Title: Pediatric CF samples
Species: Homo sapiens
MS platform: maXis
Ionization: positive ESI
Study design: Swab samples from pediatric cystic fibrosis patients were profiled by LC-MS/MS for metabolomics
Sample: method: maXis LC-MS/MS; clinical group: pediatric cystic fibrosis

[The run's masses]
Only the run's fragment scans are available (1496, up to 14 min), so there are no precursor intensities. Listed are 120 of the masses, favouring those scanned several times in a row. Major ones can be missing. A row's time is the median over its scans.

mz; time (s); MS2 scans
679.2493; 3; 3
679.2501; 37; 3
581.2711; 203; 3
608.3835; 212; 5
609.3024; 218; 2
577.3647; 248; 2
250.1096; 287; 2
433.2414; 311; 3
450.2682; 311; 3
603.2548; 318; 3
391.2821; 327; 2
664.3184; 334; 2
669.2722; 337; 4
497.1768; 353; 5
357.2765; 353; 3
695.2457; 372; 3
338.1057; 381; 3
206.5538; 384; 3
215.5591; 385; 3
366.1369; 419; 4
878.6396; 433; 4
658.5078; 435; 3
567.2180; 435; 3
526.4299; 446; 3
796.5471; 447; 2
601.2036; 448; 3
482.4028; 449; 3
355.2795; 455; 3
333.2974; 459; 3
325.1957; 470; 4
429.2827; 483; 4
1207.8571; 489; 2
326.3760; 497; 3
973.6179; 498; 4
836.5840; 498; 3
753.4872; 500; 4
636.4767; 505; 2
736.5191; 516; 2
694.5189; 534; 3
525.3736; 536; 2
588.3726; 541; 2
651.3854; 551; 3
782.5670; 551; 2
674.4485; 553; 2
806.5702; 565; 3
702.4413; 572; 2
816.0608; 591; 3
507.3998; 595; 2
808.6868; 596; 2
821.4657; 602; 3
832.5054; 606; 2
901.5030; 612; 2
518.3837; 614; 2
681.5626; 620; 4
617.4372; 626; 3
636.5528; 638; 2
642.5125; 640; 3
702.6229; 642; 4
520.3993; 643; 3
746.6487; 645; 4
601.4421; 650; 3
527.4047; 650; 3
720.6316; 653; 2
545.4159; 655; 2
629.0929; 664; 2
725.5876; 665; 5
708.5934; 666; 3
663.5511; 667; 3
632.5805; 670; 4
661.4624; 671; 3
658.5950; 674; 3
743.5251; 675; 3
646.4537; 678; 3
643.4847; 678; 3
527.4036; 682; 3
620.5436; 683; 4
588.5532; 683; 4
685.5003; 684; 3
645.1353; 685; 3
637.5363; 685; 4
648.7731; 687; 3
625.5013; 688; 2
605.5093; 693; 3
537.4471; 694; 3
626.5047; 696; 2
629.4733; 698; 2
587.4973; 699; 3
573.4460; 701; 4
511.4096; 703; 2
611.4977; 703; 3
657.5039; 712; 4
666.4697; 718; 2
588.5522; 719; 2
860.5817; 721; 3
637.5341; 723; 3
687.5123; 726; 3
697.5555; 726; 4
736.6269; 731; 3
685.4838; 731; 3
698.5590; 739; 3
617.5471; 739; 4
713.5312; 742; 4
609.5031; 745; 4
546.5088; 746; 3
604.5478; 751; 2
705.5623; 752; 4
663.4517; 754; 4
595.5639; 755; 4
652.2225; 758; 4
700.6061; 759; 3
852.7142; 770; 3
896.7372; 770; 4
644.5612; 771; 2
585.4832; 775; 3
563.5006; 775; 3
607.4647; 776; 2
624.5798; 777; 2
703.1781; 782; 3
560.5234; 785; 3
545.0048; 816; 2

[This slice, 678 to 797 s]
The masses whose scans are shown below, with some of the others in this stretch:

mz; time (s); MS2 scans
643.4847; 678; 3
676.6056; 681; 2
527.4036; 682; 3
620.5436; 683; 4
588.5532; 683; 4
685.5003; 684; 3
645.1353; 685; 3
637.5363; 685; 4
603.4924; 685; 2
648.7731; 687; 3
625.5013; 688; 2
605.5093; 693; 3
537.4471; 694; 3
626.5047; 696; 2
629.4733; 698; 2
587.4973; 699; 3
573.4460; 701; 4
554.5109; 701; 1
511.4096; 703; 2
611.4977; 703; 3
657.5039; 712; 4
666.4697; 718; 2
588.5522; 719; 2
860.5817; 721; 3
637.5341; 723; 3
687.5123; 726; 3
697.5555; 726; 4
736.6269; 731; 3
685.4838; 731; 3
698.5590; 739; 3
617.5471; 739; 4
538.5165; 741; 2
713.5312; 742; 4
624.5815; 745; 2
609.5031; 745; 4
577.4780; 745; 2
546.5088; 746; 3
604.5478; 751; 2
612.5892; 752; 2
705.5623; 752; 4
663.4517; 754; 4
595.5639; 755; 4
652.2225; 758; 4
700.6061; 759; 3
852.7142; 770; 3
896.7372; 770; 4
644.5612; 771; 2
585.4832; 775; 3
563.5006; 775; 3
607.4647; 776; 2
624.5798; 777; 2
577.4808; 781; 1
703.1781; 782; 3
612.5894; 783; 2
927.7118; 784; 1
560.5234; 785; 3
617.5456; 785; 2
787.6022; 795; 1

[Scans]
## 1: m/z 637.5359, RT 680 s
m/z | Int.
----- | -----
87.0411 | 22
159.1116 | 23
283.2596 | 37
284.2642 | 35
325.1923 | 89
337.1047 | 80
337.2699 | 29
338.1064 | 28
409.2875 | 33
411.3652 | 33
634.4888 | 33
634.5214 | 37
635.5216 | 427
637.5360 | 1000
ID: Best ion formula, uncertain: C39H73O6+. This scan alone may not settle the call.

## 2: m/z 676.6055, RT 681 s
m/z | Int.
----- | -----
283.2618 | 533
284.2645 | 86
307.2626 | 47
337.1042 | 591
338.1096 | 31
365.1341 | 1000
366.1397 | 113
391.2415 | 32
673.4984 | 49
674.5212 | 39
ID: Best ion formula, uncertain: C39H82NO7+.

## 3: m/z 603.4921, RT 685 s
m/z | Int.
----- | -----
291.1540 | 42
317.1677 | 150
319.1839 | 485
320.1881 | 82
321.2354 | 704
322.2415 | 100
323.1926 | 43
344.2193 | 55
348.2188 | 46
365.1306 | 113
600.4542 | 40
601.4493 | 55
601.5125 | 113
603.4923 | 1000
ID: Best ion formula, uncertain: C36H68NaO5+. This scan alone may not settle the call. Some main peaks are unassigned, so the spectrum may be mixed.

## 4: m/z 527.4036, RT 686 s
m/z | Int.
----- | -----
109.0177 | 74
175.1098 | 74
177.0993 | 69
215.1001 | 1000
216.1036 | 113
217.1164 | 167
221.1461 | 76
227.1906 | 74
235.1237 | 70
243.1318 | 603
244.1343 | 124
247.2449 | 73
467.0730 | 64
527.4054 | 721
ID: Best ion formula, uncertain: C29H55N2O6+. This scan alone may not settle the call.

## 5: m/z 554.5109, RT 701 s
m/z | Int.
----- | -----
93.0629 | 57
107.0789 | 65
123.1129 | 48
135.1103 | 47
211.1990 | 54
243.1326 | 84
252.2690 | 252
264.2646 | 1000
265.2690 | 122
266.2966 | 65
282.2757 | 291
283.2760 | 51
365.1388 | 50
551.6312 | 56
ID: Best ion formula, uncertain: C34H68NO4+. Some main peaks are unassigned, so the spectrum may be mixed.

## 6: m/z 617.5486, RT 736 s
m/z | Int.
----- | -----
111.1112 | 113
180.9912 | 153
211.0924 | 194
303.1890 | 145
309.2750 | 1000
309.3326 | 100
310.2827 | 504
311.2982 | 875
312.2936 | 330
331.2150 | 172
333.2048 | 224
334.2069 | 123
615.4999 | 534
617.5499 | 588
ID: The ion is C40H73O4+. This scan alone may not settle the call. Some main peaks are unassigned, so the spectrum may be mixed.

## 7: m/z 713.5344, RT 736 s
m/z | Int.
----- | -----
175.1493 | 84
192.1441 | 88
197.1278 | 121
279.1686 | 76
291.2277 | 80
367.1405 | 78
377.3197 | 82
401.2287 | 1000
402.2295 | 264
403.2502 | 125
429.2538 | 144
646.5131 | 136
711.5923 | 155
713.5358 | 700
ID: No formula scored well. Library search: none.

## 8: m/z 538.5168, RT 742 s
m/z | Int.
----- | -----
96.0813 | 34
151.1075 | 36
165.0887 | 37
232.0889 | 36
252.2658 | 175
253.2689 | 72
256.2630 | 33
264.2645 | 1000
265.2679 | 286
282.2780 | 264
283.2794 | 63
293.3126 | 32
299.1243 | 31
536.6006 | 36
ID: The ion is C34H68NO3+. This scan alone may not settle the call. Some main peaks are unassigned, so the spectrum may be mixed.

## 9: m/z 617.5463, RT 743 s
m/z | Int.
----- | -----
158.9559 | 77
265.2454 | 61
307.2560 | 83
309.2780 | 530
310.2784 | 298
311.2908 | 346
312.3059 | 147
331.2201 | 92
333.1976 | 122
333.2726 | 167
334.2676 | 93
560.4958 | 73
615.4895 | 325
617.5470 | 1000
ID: Best ion formula, uncertain: C40H73O4+. This scan alone may not settle the call.

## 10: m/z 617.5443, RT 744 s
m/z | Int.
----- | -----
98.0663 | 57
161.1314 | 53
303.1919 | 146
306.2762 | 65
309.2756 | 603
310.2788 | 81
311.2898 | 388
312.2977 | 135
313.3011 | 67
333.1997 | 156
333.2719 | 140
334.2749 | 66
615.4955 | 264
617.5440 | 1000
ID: The ion at 309.2756 would be the monomer if this is a proton-bound dimer. Low-mass fragments fit 161.1314 C12H17+. No formula scored well. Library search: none.

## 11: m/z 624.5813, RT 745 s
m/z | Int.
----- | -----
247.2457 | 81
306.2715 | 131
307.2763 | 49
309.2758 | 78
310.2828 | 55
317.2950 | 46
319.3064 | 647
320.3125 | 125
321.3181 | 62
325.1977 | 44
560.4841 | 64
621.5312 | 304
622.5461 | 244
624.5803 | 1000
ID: Best ion formula, uncertain: C41H74N3O+. Some main peaks are unassigned, so the spectrum may be mixed.

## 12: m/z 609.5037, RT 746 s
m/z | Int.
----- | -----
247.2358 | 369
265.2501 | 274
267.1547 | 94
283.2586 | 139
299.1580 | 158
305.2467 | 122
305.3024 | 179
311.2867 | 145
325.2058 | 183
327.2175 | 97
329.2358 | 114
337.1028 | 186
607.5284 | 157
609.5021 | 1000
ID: No formula scored well. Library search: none.

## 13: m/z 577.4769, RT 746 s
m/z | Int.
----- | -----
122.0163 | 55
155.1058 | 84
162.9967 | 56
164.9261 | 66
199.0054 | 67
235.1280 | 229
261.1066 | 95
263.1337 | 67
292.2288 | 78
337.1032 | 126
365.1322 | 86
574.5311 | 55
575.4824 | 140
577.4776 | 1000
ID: Best ion formula, uncertain: C34H66NaO5+. Another ion of the same compound would help confirm this.

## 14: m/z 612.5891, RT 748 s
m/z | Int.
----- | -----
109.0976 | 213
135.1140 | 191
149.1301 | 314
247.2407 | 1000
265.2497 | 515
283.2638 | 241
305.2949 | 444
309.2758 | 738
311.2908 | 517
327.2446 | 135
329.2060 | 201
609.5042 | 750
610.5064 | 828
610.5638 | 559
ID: Tentatively FAHFA 38:0, CCCCCCCCCCCCCCCCCCCC(=O)OC(CCCCCCCCC)CCCCCCCC(=O)O or a related isomer (C38H74O4, [M+NH4]+). Some main peaks are unassigned, so the spectrum may be mixed.

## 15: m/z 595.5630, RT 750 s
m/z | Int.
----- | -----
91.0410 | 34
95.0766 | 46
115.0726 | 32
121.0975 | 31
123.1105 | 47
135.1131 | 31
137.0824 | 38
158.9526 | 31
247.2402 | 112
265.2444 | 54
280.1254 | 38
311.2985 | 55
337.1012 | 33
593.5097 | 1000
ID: Best ion formula, uncertain: C38H75O4+. Some main peaks are unassigned, so the spectrum may be mixed.

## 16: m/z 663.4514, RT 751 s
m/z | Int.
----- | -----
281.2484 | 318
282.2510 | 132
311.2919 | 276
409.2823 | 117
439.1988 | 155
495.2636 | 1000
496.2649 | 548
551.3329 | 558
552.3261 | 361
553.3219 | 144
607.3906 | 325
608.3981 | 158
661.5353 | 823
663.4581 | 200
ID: Likely Tris(2,4-di-tert-butylphenyl)phosphate, CC(C)(C)c1ccc(OP(=O)(Oc2ccc(C(C)(C)C)cc2C(C)(C)C)Oc2ccc(C(C)(C)C)cc2C(C)(C)C)c(C(C)(C)C)c1 or a close isomer (C42H63O4P, [M+H]+).

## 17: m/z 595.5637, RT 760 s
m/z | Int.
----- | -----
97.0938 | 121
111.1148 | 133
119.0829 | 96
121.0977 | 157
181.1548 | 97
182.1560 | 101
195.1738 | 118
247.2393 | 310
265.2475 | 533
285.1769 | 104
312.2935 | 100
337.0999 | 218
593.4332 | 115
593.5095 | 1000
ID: Best ion formula, uncertain: C38H75O4+. Some main peaks are unassigned, so the spectrum may be mixed.

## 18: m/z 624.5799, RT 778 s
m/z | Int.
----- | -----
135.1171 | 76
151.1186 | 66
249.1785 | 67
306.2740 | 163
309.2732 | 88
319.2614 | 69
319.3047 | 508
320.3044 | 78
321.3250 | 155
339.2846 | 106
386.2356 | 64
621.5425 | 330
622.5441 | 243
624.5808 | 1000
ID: Low-mass fragments fit 135.1171 C10H15+. No formula scored well. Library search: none.

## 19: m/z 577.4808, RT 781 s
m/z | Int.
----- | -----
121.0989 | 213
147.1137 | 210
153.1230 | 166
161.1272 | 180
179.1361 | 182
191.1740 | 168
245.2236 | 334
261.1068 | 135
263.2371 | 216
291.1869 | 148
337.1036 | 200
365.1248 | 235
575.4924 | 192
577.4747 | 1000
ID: No formula scored well. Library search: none.

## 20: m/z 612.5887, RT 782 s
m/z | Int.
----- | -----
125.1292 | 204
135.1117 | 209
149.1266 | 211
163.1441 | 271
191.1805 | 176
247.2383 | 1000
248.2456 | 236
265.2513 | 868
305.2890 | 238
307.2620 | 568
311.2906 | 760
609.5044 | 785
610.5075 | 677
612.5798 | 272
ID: Best ion formula, uncertain: C38H78NO4+. Some main peaks are unassigned, so the spectrum may be mixed.

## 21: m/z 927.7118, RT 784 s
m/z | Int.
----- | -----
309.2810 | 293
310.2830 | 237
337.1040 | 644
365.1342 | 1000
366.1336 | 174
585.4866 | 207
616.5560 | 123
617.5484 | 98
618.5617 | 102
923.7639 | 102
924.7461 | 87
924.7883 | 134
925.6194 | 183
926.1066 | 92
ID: Best ion formula, uncertain: C52H100N2O9P+.
Peak formulas, by exact mass: m/z 618.5617 C36H76NO6+; m/z 585.4866 C38H65O4+; m/z 337.1040 C13H22O8P+

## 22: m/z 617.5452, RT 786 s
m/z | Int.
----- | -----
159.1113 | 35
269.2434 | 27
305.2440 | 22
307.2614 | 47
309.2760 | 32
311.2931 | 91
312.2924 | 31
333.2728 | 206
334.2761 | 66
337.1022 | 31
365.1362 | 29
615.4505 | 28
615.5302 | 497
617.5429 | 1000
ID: Best ion formula, uncertain: C38H74NaO4+. Another ion of the same compound would help confirm this.

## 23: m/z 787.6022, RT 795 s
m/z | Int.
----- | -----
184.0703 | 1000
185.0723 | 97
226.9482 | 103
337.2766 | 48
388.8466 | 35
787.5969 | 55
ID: The ion is C44H85NO8P+. The selected precursor is its M+1 isotope peak.

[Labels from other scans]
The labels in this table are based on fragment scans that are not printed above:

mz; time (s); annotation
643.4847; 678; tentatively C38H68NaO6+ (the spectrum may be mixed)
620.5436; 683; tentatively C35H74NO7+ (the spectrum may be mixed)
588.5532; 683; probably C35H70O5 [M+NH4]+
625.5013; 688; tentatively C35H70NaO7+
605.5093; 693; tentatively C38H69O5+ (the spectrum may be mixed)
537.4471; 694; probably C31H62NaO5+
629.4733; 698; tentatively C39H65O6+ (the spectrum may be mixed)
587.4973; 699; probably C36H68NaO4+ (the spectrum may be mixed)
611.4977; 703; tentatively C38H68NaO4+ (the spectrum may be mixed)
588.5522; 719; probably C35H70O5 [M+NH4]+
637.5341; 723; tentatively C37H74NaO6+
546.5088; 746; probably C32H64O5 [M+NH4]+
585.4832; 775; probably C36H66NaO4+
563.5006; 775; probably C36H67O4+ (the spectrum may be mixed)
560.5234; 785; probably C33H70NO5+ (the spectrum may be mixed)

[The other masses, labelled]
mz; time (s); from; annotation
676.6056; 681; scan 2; tentatively C39H82NO7+
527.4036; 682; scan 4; tentatively C29H55N2O6+
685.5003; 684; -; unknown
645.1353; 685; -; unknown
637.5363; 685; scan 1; tentatively C39H73O6+
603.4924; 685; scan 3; tentatively C36H68NaO5+ (the spectrum may be mixed)
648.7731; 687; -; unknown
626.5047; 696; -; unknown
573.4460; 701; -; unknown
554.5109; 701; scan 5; tentatively C34H68NO4+ (the spectrum may be mixed)
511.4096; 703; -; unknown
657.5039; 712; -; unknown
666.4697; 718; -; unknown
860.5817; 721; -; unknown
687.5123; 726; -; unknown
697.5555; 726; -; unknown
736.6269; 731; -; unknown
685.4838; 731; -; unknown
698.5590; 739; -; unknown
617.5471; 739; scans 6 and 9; probably C40H73O4+ (the spectrum may be mixed)
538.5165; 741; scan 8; probably C34H68NO3+ (the spectrum may be mixed)
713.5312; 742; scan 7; unknown
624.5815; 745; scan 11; tentatively C41H74N3O+ (the spectrum may be mixed)
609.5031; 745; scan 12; unknown
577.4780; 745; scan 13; tentatively C34H66NaO5+
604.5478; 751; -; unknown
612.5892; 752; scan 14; tentatively FAHFA 38:0 or an isomer, C38H74O4 [M+NH4]+ (the spectrum may be mixed)
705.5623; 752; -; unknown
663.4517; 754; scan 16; likely Tris(2,4-di-tert-butylphenyl)phosphate or an isomer, C42H63O4P [M+H]+, usually a lab contaminant
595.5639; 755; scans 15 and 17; tentatively C38H75O4+ (the spectrum may be mixed)
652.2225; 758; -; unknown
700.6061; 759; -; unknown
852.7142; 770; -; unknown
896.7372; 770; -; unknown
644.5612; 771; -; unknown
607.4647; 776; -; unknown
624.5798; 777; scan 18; unknown
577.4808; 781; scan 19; unknown
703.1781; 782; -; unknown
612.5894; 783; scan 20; tentatively C38H78NO4+ (the spectrum may be mixed)
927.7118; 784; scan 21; tentatively C52H100N2O9P+
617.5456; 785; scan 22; tentatively C38H74NaO4+
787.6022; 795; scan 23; perhaps an isotope peak of C44H85NO8P+